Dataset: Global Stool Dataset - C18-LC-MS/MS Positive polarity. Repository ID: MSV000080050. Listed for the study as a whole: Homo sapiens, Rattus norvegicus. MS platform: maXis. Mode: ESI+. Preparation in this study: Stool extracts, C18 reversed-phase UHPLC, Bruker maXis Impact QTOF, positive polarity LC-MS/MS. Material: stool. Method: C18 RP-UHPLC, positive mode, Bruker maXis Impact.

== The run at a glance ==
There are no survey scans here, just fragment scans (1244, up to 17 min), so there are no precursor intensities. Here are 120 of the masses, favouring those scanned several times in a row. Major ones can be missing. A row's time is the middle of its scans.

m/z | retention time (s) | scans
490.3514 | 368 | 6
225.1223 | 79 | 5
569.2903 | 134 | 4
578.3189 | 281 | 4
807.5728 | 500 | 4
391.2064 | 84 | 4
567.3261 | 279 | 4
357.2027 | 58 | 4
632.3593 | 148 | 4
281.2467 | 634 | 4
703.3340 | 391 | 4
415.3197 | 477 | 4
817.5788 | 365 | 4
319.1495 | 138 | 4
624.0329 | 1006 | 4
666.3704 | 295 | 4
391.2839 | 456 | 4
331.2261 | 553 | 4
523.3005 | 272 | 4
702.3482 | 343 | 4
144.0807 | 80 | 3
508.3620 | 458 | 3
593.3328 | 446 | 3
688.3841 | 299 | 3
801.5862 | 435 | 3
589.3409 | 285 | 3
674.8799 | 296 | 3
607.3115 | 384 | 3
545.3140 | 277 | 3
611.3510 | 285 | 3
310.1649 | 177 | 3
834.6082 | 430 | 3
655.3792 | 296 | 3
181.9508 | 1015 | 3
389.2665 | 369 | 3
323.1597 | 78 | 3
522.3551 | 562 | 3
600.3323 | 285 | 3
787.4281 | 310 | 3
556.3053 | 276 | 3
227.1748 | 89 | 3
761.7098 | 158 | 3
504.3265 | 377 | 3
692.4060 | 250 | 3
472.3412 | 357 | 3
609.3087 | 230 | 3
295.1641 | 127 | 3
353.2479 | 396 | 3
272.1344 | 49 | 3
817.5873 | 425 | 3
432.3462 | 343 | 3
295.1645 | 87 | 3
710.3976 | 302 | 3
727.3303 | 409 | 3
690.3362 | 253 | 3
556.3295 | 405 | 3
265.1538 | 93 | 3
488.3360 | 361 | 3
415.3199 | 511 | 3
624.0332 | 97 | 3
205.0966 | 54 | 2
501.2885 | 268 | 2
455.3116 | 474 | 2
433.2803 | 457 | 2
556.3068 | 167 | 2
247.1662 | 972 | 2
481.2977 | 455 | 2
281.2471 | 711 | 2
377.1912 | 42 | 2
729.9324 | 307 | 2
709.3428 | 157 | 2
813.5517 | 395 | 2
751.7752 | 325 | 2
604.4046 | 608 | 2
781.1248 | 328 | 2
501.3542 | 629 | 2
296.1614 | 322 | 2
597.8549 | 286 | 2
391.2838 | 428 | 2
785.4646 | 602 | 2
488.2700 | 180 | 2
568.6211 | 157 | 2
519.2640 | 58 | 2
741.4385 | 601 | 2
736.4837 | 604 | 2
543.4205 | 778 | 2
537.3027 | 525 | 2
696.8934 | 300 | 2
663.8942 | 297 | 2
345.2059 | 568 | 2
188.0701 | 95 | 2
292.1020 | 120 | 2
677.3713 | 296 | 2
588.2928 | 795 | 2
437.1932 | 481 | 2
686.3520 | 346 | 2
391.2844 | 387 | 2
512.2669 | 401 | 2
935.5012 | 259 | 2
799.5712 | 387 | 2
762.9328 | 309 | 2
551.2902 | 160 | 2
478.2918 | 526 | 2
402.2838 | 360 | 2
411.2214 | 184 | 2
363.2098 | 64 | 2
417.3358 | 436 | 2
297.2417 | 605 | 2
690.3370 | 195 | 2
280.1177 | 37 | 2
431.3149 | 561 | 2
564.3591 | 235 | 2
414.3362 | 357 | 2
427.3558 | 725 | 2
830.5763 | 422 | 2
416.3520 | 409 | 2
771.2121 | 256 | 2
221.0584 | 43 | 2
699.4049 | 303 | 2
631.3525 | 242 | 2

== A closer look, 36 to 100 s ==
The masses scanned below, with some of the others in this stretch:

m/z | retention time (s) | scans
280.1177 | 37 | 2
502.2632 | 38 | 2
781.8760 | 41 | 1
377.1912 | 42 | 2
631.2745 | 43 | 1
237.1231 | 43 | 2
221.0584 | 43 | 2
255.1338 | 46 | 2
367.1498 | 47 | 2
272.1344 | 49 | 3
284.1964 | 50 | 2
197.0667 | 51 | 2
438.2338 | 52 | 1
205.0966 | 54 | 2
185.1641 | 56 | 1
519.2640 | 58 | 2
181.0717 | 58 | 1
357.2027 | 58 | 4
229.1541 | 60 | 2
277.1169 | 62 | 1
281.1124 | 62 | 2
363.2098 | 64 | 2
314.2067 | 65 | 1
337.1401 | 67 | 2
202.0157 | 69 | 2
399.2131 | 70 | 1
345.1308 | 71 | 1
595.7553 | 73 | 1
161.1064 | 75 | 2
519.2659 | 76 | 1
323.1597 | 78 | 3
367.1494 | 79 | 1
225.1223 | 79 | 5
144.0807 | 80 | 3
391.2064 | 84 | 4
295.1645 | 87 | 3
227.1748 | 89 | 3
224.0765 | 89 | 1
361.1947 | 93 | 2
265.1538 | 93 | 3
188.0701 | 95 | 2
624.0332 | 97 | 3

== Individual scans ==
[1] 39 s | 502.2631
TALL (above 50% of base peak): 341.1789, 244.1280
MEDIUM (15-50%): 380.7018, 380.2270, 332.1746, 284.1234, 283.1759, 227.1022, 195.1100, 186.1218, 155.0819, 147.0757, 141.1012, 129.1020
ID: Low-mass fragments fit 147.0757 C5H11N2O3+. No confident formula. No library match.

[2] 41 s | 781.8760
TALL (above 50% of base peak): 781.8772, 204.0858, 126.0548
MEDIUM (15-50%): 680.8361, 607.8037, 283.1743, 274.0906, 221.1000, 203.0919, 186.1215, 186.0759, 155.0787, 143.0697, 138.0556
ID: Low-mass fragments fit 138.0556 C7H8NO2+. No confident formula. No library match.

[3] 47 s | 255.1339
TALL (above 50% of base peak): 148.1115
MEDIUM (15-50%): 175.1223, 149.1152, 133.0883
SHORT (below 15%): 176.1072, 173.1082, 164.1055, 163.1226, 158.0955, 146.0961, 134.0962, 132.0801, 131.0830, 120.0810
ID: Assigned product ions: 175.1223 C11H15N2+, 158.0955 C11H12N+, 148.1115 C10H14N+, 120.0810 C8H10N+. Ion C12H19N2O4+, likely [M+H]+ of C12H18N2O4; structure open. Estimated probability 0.88.

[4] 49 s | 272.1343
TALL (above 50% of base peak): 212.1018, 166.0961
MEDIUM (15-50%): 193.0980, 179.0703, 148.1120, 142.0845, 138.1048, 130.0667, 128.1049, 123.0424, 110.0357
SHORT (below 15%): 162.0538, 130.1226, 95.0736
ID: No confident formula. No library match.

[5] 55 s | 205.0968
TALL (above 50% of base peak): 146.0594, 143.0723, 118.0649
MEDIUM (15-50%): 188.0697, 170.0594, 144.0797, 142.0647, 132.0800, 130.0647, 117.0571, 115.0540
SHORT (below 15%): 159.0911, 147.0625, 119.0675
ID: Assigned ions: 146.0594 C9H8NO+, 144.0797 C10H10N+, 118.0649 C8H8N+. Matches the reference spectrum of Tryptophan. Formula C11H12N2O2, ion [M+H]+, structure NC(Cc1c[nH]c2ccccc12)C(=O)O.

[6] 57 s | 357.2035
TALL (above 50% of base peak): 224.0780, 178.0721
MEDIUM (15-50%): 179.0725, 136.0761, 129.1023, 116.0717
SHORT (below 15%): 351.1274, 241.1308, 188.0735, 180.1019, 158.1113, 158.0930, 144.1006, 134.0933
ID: Low-mass fragments fit 136.0761 C8H10NO+, 129.1023 C6H13N2O+. No confident formula. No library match.

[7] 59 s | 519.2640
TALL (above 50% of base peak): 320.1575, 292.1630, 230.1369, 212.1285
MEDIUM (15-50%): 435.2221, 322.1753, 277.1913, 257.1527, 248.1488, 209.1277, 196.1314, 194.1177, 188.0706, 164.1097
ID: No confident formula. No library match.

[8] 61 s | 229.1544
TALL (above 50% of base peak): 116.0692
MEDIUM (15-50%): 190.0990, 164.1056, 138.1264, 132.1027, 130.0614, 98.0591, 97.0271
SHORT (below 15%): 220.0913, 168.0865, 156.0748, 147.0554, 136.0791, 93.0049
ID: Best ion formula, uncertain: C11H21N2O3+. This scan alone may not settle the call.

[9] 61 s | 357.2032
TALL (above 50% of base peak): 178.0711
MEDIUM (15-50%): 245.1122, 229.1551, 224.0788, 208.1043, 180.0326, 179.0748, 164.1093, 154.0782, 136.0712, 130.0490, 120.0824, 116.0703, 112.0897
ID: Low-mass fragments fit 130.0490 C5H8NO3+, 116.0703 C5H10NO2+. No confident formula. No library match.

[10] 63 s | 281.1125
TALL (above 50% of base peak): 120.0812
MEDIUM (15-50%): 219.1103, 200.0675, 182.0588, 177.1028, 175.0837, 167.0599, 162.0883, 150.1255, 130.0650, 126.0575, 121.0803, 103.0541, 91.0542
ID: Fragments: 120.0812 C8H10N+, 103.0541 C8H7+. Ion C13H17N2O5+, likely [M+H]+ of C13H16N2O5; structure open. Estimated probability 0.80. Likely class: Carboxylic acids and derivatives.
Chance of each structure for C13H16N2O5 [M+H]+:
  H-phe-asp-oh, NC(Cc1ccccc1)C(=O)NC(CC(=O)O)C(=O)O: 23%
  Asp-Phe, NC(CC(=O)O)C(=O)NC(Cc1ccccc1)C(=O)O: 22%
  none of these: 55%

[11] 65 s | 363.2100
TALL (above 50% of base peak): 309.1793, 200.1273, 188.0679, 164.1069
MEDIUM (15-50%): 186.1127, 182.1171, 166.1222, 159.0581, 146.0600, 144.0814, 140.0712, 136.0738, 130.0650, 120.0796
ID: Losses from the precursor: 3 H2O to 309.1793. Low-mass fragments fit 144.0814 C10H10N+, 140.0712 C7H10NO2+, 130.0650 C9H8N+. No confident formula. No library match.

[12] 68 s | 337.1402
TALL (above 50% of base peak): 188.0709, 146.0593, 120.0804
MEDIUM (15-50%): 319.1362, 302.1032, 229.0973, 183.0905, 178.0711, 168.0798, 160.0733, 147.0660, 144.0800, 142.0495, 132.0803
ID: Losses from the precursor: H2O + NH3 to 302.1032. Low-mass fragments fit 144.0800 C10H10N+, 142.0495 C6H8NO3+, 132.0803 C9H10N+, 120.0804 C8H10N+. No confident formula. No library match. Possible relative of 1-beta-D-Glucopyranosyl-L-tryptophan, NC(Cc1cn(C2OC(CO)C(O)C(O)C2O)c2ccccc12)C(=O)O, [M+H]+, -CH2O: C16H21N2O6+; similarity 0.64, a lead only.

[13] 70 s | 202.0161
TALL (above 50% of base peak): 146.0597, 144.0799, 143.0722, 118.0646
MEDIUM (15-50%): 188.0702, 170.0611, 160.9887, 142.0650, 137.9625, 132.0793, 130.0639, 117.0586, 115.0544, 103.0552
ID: No confident formula. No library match.

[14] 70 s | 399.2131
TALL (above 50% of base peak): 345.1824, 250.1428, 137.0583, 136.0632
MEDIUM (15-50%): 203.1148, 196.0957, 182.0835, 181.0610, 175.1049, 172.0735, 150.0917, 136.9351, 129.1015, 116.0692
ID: Losses from the precursor: 3 H2O to 345.1824. Low-mass fragments fit 150.0917 C9H12NO+, 116.0692 C5H10NO2+. No confident formula. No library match.

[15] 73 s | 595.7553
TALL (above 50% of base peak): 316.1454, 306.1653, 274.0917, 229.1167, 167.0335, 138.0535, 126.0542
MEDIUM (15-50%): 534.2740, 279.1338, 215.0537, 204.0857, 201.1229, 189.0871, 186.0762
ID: No confident formula. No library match.

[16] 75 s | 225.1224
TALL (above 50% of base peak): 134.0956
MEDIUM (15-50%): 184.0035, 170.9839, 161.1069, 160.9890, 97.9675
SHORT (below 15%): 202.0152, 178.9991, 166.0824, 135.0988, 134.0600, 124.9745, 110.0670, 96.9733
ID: Losses from the precursor: CH2O2 + H2O to 161.1069, C3H9NO2 to 134.0600. Fragments: 161.1069 C10H13N2+, 134.0956 C9H12N+. Ion C11H17N2O3+, likely [M+H]+ of C11H16N2O3; structure open. Estimated probability 0.83.

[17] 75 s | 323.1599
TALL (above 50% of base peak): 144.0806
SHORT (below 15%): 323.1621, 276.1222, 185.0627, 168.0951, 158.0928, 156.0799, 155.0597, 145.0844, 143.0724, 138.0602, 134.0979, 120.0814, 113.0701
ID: Losses from the precursor: C8H13NO5 to 120.0814. Best ion formula, uncertain: C16H23N2O5+. This scan alone may not settle the call. Estimated probability 0.73.

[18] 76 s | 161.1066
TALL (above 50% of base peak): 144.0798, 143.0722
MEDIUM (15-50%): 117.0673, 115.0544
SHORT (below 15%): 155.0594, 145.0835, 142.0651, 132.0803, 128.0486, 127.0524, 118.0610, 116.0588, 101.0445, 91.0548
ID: Losses from the precursor: NH3 to 144.0798. Assigned product ions: 144.0798 C10H10N+, 132.0803 C9H10N+, 115.0544 C9H7+, 91.0548 C7H7+. Likely Tryptamine, NCCc1c[nH]c2ccccc12 (C10H12N2, [M+H]+). Estimated probability 0.81. Likely class: Indoles and derivatives.
Chance of each structure for C10H12N2 [M+H]+:
  Tryptamine, NCCc1c[nH]c2ccccc12: 81%
  none of these: 19%

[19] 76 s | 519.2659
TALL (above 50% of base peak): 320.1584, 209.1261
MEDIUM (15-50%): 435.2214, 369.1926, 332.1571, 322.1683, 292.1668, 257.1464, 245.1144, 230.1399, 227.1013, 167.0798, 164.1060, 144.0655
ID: Low-mass fragments fit 144.0655 C6H10NO3+. No confident formula. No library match.

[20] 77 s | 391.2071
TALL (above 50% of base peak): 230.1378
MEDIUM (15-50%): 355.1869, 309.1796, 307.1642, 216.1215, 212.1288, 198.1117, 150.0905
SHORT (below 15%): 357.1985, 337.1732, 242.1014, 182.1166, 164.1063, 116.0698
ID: Losses from the precursor: 2 H2O to 355.1869, 3 H2O to 337.1732. Fragments: 309.1796 C16H25N2O4+, 230.1378 C11H20NO4+. Ion C17H31N2O8+, likely [M+H]+ of C17H30N2O8; structure open. Estimated probability 0.89. Likely class: Carboxylic acids and derivatives.
Chance of each structure for C17H30N2O8 [M+H]+:
  CC(C)CC(NCC(=O)C(O)C(O)C(O)CO)C(=O)N1CCCC1C(=O)O (in silico): 17%
  CCC(C)C(NCC(=O)C(O)C(O)C(O)CO)C(=O)N1CCCC1C(=O)O (in silico): 3%
  none of these: 80%

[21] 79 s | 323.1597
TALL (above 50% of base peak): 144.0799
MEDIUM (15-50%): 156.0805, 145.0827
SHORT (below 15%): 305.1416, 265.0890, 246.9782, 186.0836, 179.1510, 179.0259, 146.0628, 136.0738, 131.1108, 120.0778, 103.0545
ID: Fragment formulas: 156.0805 C11H10N+, 144.0799 C10H10N+. Best ion formula, uncertain: C16H23N2O5+. Estimated probability 0.68.

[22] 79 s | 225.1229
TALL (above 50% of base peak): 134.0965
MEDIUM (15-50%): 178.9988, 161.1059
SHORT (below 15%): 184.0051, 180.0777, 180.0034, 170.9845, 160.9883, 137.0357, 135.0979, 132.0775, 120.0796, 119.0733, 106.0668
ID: Losses from the precursor: CH2O2 + H2O to 161.1059. Assigned product ions: 161.1059 C10H13N2+, 134.0965 C9H12N+, 120.0796 C8H10N+. Ion C11H17N2O3+, likely [M+H]+ of C11H16N2O3; structure open. Estimated probability 0.82.

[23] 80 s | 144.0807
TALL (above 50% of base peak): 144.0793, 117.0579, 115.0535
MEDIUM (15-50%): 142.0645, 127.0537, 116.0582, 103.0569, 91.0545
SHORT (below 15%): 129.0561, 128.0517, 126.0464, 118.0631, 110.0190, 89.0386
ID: Assigned product ions: 127.0537 C10H7+, 115.0535 C9H7+, 91.0545 C7H7+. Ion formula C10H10N+; adduct and structure open. Estimated probability 1.00. Likely class: Indoles and derivatives. Possibly formed in the source.

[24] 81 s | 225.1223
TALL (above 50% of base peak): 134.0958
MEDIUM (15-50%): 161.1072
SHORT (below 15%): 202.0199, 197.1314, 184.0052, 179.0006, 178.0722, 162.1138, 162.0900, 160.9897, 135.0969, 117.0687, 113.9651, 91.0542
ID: Losses from the precursor: CH2O2 + H2O to 161.1072. Fragments: 161.1072 C10H13N2+, 134.0958 C9H12N+, 117.0687 C9H9+, 91.0542 C7H7+. Ion C11H17N2O3+, likely [M+H]+ of C11H16N2O3; structure open. Estimated probability 0.75.

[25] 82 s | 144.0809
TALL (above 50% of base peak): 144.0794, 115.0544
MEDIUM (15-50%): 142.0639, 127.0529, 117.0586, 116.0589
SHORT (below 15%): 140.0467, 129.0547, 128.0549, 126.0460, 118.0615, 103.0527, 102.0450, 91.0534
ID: Fragments: 127.0529 C10H7+, 115.0544 C9H7+, 103.0527 C8H7+, 91.0534 C7H7+. Ion formula C10H10N+; adduct and structure open. Possibly formed in the source. Estimated probability 1.00.

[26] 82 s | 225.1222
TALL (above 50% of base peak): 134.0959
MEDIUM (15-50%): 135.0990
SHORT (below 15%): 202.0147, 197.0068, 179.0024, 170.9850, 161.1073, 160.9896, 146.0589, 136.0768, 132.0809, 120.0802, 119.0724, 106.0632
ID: Assigned product ions: 161.1073 C10H13N2+, 146.0589 C9H8NO+, 134.0959 C9H12N+, 132.0809 C9H10N+. Best ion formula, uncertain: C11H17N2O3+. Estimated probability 0.68.

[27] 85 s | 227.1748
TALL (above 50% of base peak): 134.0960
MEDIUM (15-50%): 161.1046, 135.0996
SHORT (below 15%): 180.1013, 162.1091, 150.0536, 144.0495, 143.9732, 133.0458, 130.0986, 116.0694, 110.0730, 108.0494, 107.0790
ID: Fragments: 134.0960 C9H12N+, 116.0694 C5H10NO2+. Best ion formula, uncertain: C12H23N2O2+. Estimated probability 0.60.

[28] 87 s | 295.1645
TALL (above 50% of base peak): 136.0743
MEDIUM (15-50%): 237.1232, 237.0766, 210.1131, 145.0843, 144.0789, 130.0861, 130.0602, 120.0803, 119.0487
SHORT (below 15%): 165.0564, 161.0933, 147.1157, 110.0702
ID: Fragments: 237.1232 C12H17N2O3+, 145.0843 C7H13O3+, 136.0743 C8H10NO+, 130.0861 C6H12NO2+, 120.0803 C8H10N+, 119.0487 C8H7O+. Best ion formula, uncertain: C15H23N2O4+. Estimated probability 0.54.

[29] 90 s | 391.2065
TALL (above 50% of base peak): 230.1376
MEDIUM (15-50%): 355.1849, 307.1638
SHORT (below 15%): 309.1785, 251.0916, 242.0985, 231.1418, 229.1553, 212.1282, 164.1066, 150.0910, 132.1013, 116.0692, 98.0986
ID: Losses from the precursor: 2 H2O to 355.1849. Assigned product ions: 355.1849 C17H27N2O6+, 307.1638 C16H23N2O4+, 230.1376 C11H20NO4+. Ion C17H31N2O8+, likely [M+H]+ of C17H30N2O8; structure open. Estimated probability 0.90. Likely class: Carboxylic acids and derivatives.
Chance of each structure for C17H30N2O8 [M+H]+:
  CC(C)CC(NCC(=O)C(O)C(O)C(O)CO)C(=O)N1CCCC1C(=O)O (in silico): 17%
  CCC(C)C(NCC(=O)C(O)C(O)C(O)CO)C(=O)N1CCCC1C(=O)O (in silico): 3%
  none of these: 80%

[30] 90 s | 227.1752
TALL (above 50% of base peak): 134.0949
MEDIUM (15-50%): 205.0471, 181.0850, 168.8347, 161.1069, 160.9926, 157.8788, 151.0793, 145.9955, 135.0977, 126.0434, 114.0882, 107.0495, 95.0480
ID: Assigned product ions: 161.1069 C10H13N2+, 134.0949 C9H12N+. Best ion formula, uncertain: C12H23N2O2+. Some main peaks are unassigned, so the spectrum may be mixed.

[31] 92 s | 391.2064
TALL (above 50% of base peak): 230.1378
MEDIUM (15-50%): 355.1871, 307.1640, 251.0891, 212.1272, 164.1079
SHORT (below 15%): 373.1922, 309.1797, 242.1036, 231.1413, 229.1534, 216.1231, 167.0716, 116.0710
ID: Losses from the precursor: C6H10O5 to 229.1534. Peaks explained: 355.1871 C17H27N2O6+, 307.1640 C16H23N2O4+, 230.1378 C11H20NO4+, 212.1272 C11H18NO3+. Ion C17H31N2O8+, likely [M+H]+ of C17H30N2O8; structure open. Estimated probability 0.89. Likely class: Carboxylic acids and derivatives.
Chance of each structure for C17H30N2O8 [M+H]+:
  CC(C)CC(NCC(=O)C(O)C(O)C(O)CO)C(=O)N1CCCC1C(=O)O (in silico): 17%
  CCC(C)C(NCC(=O)C(O)C(O)C(O)CO)C(=O)N1CCCC1C(=O)O (in silico): 3%
  none of these: 80%

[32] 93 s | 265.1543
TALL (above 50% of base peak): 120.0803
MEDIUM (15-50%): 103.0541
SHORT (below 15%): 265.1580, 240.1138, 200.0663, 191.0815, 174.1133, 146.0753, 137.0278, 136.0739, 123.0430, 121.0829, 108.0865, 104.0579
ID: Fragment formulas: 120.0803 C8H10N+, 103.0541 C8H7+. Ion C14H21N2O3+, likely [M+H]+ of C14H20N2O3; structure open. Estimated probability 0.91. Likely class: Carboxylic acids and derivatives.

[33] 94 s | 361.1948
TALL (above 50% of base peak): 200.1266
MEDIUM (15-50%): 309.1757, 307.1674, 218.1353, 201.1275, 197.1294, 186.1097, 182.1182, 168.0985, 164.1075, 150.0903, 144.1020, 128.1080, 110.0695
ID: Low-mass fragments fit 164.1075 C10H14NO+, 144.1020 C7H14NO2+. No confident formula. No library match.

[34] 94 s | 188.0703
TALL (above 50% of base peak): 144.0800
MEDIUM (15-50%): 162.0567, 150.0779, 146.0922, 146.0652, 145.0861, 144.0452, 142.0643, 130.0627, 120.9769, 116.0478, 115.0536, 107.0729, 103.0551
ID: Losses from the precursor: CO2 to 144.0800, CH2O2 to 142.0643. Assigned ions: 144.0800 C10H10N+, 142.0643 C10H8N+, 115.0536 C9H7+. Best ion formula, uncertain: C11H10NO2+.

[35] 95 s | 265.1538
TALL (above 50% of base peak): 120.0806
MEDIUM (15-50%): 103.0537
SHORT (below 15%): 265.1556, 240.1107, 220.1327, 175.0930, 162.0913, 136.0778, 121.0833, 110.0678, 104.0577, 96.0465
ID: Fragment formulas: 162.0913 C10H12NO+, 120.0806 C8H10N+, 103.0537 C8H7+. Tentatively Phenylalanylvaline, CC(C)C(NC(=O)C(N)Cc1ccccc1)C(=O)O or a related isomer (C14H20N2O3, [M+H]+). Estimated probability 0.62. Likely class: Carboxylic acids and derivatives.

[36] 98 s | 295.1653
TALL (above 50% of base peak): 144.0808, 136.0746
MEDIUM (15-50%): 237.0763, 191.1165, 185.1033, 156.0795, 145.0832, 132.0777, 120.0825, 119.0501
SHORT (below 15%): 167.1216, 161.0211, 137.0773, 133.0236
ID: [M+H]+ of C15H22N2O4; probably H-Tyr-Leu-OH, CC(C)CC(NC(=O)C(N)Cc1ccc(O)cc1)C(=O)O or a near isomer. Estimated probability 0.86. Likely class: Carboxylic acids and derivatives. This scan alone may not settle the call.
Chance of each structure for C15H22N2O4 [M+H]+:
  H-Tyr-Leu-OH, CC(C)CC(NC(=O)C(N)Cc1ccc(O)cc1)C(=O)O: 36%
  H-Tyr-Ile-OH, CCC(C)C(NC(=O)C(N)Cc1ccc(O)cc1)C(=O)O: 8%
  none of these: 56%

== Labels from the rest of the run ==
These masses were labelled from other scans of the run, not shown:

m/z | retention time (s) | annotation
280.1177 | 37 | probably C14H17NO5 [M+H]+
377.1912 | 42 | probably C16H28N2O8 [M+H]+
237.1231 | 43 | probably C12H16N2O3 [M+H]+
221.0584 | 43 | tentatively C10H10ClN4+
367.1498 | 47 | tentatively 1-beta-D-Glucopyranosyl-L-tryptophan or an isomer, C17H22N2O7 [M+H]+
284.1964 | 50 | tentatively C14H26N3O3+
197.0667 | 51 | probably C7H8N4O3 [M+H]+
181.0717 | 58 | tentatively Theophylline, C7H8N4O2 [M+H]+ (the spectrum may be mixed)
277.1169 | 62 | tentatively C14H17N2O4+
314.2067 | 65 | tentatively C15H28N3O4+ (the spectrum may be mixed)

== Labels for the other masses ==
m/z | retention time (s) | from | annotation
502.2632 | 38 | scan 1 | not assigned
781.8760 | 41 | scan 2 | not assigned
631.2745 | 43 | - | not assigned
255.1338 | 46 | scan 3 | probably C12H18N2O4 [M+H]+
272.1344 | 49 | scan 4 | not assigned
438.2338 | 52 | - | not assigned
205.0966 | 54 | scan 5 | putatively Tryptophan, C11H12N2O2 [M+H]+
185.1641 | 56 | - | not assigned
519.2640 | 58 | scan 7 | not assigned
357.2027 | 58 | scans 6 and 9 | not assigned
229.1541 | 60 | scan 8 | tentatively C11H21N2O3+
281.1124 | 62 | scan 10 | probably C13H16N2O5 [M+H]+
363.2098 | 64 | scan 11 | not assigned
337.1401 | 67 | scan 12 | not assigned
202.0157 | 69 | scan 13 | not assigned
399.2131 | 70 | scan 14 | not assigned
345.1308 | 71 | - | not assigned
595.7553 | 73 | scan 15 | not assigned
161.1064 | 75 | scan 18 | likely Tryptamine, C10H12N2 [M+H]+
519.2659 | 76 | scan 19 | not assigned
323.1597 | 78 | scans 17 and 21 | tentatively C16H23N2O5+
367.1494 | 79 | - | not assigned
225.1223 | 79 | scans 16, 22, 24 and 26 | probably C11H16N2O3 [M+H]+
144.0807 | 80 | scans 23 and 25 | C10H10N+
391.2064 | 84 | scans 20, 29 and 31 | probably C17H30N2O8 [M+H]+
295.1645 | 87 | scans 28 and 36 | likely H-Tyr-Leu-OH or an isomer, C15H22N2O4 [M+H]+
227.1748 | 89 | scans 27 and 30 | tentatively C12H23N2O2+
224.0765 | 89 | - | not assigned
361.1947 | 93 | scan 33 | not assigned
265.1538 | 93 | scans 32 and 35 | tentatively Phenylalanylvaline or an isomer, C14H20N2O3 [M+H]+
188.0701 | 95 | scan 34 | tentatively C11H10NO2+
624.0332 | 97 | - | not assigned